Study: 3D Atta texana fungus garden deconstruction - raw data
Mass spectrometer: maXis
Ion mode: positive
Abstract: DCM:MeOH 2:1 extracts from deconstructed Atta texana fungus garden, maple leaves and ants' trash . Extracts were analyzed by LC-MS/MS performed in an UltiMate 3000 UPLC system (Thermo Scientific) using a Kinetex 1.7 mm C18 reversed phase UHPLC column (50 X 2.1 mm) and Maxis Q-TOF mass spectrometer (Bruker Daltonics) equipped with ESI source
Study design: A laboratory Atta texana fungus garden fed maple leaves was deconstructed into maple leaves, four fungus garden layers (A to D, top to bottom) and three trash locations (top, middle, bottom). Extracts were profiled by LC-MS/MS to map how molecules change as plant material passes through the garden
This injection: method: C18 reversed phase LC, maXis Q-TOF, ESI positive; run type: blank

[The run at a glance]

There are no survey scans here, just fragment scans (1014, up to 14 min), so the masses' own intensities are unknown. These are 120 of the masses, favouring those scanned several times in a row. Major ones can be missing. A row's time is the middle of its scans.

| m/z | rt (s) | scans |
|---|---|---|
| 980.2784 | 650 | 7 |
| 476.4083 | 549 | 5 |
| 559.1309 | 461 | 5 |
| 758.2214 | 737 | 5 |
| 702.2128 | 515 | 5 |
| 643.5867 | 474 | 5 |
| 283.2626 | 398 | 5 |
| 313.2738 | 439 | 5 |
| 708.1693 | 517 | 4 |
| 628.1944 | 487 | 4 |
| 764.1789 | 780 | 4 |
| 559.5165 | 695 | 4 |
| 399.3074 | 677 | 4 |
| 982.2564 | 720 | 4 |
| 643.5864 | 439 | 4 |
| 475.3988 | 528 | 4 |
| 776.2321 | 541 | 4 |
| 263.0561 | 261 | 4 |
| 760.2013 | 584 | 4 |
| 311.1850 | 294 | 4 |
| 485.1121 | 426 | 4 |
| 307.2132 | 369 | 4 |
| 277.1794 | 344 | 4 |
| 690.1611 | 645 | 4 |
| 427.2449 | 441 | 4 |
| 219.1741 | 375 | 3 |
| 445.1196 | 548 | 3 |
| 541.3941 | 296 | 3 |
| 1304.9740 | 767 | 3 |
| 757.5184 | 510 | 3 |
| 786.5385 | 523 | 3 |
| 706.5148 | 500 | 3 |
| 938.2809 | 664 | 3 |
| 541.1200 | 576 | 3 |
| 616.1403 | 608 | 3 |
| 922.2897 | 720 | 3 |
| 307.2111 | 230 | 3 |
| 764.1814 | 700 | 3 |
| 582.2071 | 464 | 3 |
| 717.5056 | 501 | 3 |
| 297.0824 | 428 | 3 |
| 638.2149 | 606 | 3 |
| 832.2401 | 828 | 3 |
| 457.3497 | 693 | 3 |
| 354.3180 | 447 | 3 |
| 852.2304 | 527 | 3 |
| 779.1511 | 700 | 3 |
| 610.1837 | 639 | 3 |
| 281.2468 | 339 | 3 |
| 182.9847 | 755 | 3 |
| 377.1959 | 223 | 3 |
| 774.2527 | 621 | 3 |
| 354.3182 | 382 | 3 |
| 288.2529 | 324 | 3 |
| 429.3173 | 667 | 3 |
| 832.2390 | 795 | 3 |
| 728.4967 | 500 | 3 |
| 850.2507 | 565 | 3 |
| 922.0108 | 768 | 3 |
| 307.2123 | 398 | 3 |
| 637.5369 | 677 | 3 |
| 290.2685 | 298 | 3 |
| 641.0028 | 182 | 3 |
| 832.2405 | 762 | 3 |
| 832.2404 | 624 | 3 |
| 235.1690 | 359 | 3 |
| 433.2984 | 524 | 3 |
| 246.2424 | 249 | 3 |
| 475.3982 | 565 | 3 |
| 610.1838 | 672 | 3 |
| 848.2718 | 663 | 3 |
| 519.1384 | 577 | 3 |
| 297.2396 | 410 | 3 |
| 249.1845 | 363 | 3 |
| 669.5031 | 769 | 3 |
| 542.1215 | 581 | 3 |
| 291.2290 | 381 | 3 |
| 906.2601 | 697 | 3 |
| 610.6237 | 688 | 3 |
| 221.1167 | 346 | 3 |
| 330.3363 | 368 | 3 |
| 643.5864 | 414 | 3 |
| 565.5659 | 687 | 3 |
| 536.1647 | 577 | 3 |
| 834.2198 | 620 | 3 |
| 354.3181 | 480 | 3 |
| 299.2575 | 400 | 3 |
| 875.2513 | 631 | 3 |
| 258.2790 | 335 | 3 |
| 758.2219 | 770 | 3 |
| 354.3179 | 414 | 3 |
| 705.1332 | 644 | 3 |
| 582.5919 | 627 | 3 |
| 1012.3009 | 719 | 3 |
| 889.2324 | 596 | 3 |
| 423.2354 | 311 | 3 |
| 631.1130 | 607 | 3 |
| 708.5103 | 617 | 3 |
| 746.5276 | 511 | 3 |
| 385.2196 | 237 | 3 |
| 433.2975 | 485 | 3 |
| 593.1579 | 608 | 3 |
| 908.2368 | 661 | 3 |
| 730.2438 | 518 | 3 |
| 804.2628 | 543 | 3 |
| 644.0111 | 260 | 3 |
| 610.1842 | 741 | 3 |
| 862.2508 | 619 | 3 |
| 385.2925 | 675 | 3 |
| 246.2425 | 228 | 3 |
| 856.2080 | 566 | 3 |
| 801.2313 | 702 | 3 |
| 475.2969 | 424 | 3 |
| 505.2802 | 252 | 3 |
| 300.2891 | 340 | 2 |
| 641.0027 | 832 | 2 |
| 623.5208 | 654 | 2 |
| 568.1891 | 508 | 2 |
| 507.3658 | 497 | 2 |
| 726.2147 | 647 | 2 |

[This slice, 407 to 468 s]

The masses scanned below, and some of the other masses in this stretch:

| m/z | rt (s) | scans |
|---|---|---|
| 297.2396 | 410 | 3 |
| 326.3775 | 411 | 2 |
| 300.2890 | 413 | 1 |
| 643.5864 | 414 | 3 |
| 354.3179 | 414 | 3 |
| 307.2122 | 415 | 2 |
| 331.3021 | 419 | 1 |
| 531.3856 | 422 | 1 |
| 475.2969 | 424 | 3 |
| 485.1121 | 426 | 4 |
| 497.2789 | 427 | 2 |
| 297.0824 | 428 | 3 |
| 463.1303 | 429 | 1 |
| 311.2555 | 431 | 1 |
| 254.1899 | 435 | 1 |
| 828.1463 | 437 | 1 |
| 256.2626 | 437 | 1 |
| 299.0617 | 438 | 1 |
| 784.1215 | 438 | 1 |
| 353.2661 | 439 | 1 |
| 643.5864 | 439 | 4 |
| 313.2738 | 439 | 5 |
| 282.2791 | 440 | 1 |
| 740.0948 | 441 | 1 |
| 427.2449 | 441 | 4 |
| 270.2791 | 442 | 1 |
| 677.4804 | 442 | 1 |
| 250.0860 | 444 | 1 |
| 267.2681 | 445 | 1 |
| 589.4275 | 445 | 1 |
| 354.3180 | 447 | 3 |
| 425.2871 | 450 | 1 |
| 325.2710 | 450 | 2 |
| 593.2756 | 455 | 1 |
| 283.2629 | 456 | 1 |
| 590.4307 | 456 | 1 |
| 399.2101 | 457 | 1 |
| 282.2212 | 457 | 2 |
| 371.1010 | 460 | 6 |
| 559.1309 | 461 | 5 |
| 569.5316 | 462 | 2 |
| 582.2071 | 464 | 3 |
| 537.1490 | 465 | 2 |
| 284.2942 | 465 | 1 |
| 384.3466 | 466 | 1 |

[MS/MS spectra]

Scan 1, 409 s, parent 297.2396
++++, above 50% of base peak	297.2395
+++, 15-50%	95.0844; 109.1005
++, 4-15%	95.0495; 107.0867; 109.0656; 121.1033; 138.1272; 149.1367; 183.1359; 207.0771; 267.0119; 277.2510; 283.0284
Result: Small ions: 95.0495 C6H7O+. Formula: undetermined. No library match.

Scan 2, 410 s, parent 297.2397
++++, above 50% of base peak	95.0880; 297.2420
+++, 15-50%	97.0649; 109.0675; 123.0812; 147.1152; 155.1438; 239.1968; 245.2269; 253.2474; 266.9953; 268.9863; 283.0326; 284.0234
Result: Small ions: 97.0649 C6H9O+. Formula: undetermined. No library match.

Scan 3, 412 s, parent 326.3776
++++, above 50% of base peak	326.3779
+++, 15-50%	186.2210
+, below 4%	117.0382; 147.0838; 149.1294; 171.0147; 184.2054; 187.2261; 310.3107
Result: Ranked ion formulas (unconfirmed): C22H48N+ 0.79. Assuming C22H48N+: fragment formulas: 186.2210 C12H28N+, 184.2054 C12H26N+. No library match.

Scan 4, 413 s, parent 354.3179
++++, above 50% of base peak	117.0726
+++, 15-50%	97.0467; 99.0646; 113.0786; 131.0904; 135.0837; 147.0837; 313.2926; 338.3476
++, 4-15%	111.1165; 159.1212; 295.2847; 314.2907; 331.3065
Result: Small ions: 111.1165 C8H15+. Formula: undetermined. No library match.

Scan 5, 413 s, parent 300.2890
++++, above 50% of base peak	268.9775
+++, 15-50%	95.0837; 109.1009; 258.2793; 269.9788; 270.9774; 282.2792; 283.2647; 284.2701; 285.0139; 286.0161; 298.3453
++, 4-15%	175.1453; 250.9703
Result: Ion formula C18H38NO2+; adduct and structure open. Much of the strong signal is not assigned to this ion.

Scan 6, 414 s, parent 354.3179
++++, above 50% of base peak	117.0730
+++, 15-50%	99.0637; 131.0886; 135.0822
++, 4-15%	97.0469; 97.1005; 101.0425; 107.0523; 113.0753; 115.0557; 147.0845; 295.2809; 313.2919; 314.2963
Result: Small ions: 97.1005 C7H13+. Formula: undetermined. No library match.

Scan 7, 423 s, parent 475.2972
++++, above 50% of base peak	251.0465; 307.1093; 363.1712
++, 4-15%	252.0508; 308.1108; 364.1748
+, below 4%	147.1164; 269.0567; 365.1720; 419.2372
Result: Likely formula C28H43O4P ([M+H]+, ion C28H44O4P+). Confidence 0.90.
Assigned peaks:
- m/z 251.0465 C12H12O4P+
- m/z 307.1093 C16H20O4P+
- m/z 363.1712 C20H28O4P+

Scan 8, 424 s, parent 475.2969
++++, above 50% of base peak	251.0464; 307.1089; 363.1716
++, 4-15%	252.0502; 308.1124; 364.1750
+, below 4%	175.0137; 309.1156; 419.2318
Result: Likely formula C28H43O4P ([M+H]+, ion C28H44O4P+). Confidence 0.90. Likely class: Organic phosphoric acids and derivatives.
Assigned peaks:
- m/z 251.0464 C12H12O4P+
- m/z 307.1089 C16H20O4P+
- m/z 363.1716 C20H28O4P+

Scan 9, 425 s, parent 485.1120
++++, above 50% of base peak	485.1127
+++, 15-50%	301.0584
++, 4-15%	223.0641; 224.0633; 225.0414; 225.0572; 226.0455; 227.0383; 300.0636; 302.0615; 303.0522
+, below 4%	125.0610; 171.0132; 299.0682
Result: Formula: undetermined. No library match.

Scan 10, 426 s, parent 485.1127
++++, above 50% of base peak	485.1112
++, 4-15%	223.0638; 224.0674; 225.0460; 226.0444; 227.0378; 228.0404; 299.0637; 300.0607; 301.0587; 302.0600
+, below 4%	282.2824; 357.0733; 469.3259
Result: Formula: undetermined. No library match.

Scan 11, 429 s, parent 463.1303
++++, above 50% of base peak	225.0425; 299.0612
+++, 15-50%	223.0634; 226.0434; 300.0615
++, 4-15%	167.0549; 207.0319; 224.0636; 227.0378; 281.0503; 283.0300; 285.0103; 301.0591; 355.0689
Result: Likely siloxane background ion. Confidence 0.92.

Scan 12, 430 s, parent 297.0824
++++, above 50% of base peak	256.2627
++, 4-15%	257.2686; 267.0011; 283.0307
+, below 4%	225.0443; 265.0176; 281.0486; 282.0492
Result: Likely metal adduct ion. Confidence 0.76.

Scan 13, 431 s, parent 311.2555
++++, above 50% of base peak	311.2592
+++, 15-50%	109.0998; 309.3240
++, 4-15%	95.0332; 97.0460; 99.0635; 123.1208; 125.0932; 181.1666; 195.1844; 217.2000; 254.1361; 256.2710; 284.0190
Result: Formula: undetermined. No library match.

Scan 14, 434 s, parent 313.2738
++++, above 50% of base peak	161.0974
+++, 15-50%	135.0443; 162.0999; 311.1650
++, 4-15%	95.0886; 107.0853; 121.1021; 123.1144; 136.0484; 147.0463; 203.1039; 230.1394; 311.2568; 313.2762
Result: Ion formula probably C19H37O3+. The call may need more than this one scan.

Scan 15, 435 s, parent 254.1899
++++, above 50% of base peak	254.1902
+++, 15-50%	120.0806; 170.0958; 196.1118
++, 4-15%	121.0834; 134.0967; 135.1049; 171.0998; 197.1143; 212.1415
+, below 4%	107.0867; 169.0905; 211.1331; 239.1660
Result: Ion formula C18H24N+; adduct and structure open. Confidence 1.00.
Assigned peaks:
- m/z 120.0806 C8H10N+
- m/z 134.0967 C9H12N+
- m/z 135.1049 C9H13N+•
- m/z 170.0958 C12H12N+ loss of C6H12
- m/z 196.1118 C14H14N+ loss of C4H10
- m/z 254.1902 precursor

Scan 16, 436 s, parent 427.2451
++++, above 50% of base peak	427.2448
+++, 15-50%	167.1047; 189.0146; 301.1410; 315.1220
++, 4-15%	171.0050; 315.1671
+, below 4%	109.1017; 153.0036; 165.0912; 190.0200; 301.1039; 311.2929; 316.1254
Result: Ion formula C24H36NaO5+; adduct and structure open. A better scan would help confirm this.

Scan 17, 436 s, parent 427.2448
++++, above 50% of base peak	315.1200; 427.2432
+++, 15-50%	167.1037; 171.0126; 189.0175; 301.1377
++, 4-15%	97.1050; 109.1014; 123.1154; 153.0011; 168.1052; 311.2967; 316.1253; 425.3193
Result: Ion formula probably C24H36NaO5+. Confidence 0.87.
Assigned peaks:
- m/z 109.1014 C8H13+
- m/z 167.1037 C8H16NaO2+
- m/z 315.1200 C16H20NaO5+
- m/z 427.2432 precursor

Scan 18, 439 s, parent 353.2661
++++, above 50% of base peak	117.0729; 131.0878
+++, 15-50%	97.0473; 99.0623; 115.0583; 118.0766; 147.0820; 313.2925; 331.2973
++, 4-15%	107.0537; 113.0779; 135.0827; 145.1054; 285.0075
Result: Formula: undetermined. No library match.

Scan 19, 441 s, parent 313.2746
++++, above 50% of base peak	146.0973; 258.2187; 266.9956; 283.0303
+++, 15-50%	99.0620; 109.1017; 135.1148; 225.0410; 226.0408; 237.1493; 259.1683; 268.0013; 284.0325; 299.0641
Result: Ion formula probably C19H37O3+. Possibly formed in the source.

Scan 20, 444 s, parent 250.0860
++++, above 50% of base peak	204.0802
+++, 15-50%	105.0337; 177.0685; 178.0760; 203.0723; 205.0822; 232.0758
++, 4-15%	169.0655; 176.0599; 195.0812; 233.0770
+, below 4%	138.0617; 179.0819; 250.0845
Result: Likely 2-Cyano-3,3-diphenylacrylic acid, N#CC(C(=O)O)=C(c1ccccc1)c1ccccc1 (C16H11NO2, [M+H]+). Confidence 0.89.
Ranked candidates for C16H11NO2 [M+H]+:
- 2-Cyano-3,3-diphenylacrylic acid, N#CC(C(=O)O)=C(c1ccccc1)c1ccccc1 0.89
- none of these 0.11
Assigned peaks:
- m/z 105.0337 C7H5O+
- m/z 169.0655 C12H9O+ loss of C4H3NO
- m/z 195.0812 C14H11O+ loss of C2HNO
- m/z 203.0723 C15H9N+•
- m/z 204.0802 C15H10N+ loss of CH2O2
- m/z 232.0758 C16H10NO+ loss of H2O
- m/z 250.0845 precursor

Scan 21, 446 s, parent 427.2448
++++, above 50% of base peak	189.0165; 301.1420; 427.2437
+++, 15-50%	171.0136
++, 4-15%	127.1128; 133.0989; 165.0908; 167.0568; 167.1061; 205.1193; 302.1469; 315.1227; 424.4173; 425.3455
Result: Likely formula C24H36O5 ([M+Na]+, ion C24H36NaO5+). Confidence 0.79.
Ranked candidates for C24H36O5 [M+Na]+:
- 2-O-octanoyl 1-O-octyl benzene-1,2-dicarboxylate, CCCCCCCCOC(=O)c1ccccc1C(=O)OC(=O)CCCCCCC 0.38
- none of these 0.62
Assigned peaks:
- m/z 165.0908 C10H13O2+
- m/z 167.1061 C10H15O2+
- m/z 189.0165 C8H6NaO4+
- m/z 205.1193 C11H18NaO2+
- m/z 427.2437 precursor

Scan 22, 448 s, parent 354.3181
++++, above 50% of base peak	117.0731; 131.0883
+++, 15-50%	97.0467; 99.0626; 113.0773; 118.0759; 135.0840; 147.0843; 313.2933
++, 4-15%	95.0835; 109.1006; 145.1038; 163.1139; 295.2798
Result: Small ions: 109.1006 C8H13+. Formula: undetermined. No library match.

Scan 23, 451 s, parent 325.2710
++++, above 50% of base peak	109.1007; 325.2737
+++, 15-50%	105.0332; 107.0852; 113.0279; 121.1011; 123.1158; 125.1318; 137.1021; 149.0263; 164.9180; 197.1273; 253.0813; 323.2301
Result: Small ions: 125.1318 C9H17+, 121.1011 C9H13+, 109.1007 C8H13+, 107.0852 C8H11+. Formula: undetermined. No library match.

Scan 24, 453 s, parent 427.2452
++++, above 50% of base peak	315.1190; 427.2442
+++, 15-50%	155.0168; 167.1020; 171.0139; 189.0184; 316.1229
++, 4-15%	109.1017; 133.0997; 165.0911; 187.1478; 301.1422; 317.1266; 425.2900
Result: Ion formula probably C24H36NaO5+. Confidence 0.78.
Assigned peaks:
- m/z 109.1017 C8H13+
- m/z 165.0911 C10H13O2+
- m/z 187.1478 C14H19+
- m/z 315.1190 C16H20NaO5+
- m/z 427.2442 precursor

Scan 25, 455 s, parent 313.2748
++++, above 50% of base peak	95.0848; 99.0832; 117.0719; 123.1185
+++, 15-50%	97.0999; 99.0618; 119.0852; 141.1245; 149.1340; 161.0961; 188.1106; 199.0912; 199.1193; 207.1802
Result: Ion formula probably C19H37O3+. Possibly formed in the source.

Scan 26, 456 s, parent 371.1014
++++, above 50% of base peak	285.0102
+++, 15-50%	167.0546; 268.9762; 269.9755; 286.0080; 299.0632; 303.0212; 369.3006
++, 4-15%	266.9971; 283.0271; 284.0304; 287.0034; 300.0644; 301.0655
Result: Likely siloxane background ion. Confidence 0.95.

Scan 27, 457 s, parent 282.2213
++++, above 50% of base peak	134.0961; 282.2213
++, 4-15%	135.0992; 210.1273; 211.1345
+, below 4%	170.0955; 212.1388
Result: Tentatively N-phenyl-4-(2,4,4-trimethylpentan-2-yl)aniline, CC(C)(C)CC(C)(C)c1ccc(Nc2ccccc2)cc1 (C20H27N, [M+H]+). Confidence 0.58. Likely class: Benzene and substituted derivatives.
Ranked candidates for C20H27N [M+H]+:
- N-phenyl-4-(2,4,4-trimethylpentan-2-yl)aniline, CC(C)(C)CC(C)(C)c1ccc(Nc2ccccc2)cc1 0.58
- DBDPA, CC(C)(C)c1ccc(Nc2ccc(C(C)(C)C)cc2)cc1 0.10
- 4-(2-methylheptan-2-yl)-N-phenylaniline, CCCCCC(C)(C)c1ccc(Nc2ccccc2)cc1 0.06
- none of these 0.26
Assigned peaks:
- m/z 134.0961 C9H12N+
- m/z 210.1273 C15H16N+ loss of C5H12
- m/z 211.1345 C15H17N+•
- m/z 282.2213 precursor

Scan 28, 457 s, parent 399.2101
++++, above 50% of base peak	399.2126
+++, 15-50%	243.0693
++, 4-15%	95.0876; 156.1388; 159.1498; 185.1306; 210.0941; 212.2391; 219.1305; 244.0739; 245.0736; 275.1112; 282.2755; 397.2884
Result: Small ions: 159.1498 C8H19N2O+, 156.1388 C9H18NO+. Formula: undetermined. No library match.

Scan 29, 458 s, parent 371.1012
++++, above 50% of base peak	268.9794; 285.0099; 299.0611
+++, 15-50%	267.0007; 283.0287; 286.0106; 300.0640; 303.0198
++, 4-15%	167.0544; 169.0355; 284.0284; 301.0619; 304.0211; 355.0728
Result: Likely siloxane background ion. Confidence 0.95.

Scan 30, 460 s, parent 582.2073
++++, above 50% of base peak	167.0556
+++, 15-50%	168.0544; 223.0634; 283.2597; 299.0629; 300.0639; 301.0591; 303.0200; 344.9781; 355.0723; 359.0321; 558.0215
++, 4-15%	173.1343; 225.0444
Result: Likely siloxane background ion. A better scan would help confirm this. Confidence 0.93.

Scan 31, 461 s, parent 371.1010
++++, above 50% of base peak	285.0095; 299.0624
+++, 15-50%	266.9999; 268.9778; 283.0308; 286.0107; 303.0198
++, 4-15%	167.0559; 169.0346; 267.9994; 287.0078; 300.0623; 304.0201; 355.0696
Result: Likely siloxane background ion. Confidence 0.95.

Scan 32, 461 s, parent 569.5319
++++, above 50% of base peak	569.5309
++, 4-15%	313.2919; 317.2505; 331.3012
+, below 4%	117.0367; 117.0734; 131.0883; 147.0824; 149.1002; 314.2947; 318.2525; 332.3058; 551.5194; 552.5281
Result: Ranked ion formulas (unconfirmed): C36H73O2S+ 0.10. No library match.

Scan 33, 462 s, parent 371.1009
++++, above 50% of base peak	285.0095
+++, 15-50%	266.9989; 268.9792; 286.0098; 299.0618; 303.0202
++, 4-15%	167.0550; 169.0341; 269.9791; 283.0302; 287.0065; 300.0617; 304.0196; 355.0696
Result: Likely siloxane background ion. Confidence 0.95.

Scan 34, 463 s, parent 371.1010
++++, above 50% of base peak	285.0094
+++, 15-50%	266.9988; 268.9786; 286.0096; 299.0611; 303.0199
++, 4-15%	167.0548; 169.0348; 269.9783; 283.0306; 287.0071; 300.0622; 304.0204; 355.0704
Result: Likely siloxane background ion. Confidence 0.95.

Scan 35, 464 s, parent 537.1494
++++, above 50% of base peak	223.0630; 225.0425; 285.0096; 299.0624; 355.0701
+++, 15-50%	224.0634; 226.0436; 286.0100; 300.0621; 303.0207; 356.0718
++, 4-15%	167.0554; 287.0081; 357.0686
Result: Likely siloxane background ion. Confidence 0.95.

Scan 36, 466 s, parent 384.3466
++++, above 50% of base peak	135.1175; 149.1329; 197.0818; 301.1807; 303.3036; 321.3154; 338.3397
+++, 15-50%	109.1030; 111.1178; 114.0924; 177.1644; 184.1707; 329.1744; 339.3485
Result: Ion formula probably C23H46NO3+.

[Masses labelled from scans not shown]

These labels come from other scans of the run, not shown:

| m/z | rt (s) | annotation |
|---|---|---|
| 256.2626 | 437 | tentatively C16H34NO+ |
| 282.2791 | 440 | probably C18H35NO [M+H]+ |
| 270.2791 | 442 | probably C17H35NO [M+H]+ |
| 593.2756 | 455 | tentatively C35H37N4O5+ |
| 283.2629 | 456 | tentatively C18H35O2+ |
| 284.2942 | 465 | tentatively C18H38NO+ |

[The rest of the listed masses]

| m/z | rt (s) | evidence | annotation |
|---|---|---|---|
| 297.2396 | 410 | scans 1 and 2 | unknown |
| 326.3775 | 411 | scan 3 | unknown |
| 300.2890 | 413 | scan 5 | probably C18H38NO2+ (the spectrum may be mixed) |
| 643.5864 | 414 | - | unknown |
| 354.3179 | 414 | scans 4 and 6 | unknown |
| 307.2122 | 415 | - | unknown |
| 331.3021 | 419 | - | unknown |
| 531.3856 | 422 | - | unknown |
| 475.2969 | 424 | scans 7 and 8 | probably C28H43O4P [M+H]+ |
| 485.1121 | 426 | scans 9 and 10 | unknown |
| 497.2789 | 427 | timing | probably [M+Na]+ of the molecule that gives 475.2969 (C28H43O4P) |
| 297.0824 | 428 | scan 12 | probably a metal adduct ion |
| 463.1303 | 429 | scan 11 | probably a siloxane background ion |
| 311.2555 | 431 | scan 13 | unknown |
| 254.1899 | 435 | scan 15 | C18H24N+ |
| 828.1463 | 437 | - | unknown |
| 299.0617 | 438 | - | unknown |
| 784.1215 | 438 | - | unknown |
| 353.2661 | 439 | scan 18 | unknown |
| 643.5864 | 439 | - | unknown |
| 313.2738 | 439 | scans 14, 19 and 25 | tentatively C19H37O3+ |
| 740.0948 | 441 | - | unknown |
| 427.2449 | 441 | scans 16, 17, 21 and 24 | probably C24H36O5 [M+Na]+ |
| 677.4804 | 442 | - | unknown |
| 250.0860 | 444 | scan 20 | likely 2-Cyano-3,3-diphenylacrylic acid, C16H11NO2 [M+H]+ |
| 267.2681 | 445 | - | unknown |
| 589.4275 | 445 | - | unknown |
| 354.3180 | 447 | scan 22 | unknown |
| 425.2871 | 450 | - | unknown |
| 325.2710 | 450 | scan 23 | unknown |
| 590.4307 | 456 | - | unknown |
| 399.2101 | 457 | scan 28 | unknown |
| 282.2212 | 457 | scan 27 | tentatively N-phenyl-4-(2,4,4-trimethylpentan-2-yl)aniline, C20H27N [M+H]+, usually a lab contaminant |
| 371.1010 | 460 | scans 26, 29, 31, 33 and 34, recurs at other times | probably a siloxane background ion (perhaps background, or a peak's tail) |
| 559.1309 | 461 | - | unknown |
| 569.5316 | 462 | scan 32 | unknown |
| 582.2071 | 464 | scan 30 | probably a siloxane background ion |
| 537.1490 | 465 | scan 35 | probably a siloxane background ion |
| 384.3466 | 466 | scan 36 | tentatively C23H46NO3+ |

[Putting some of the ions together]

- At 424 s, 2 masses probably come from one molecule, C28H43O4P: 475.2969 [M+H]+ and 497.2789 [M+Na]+.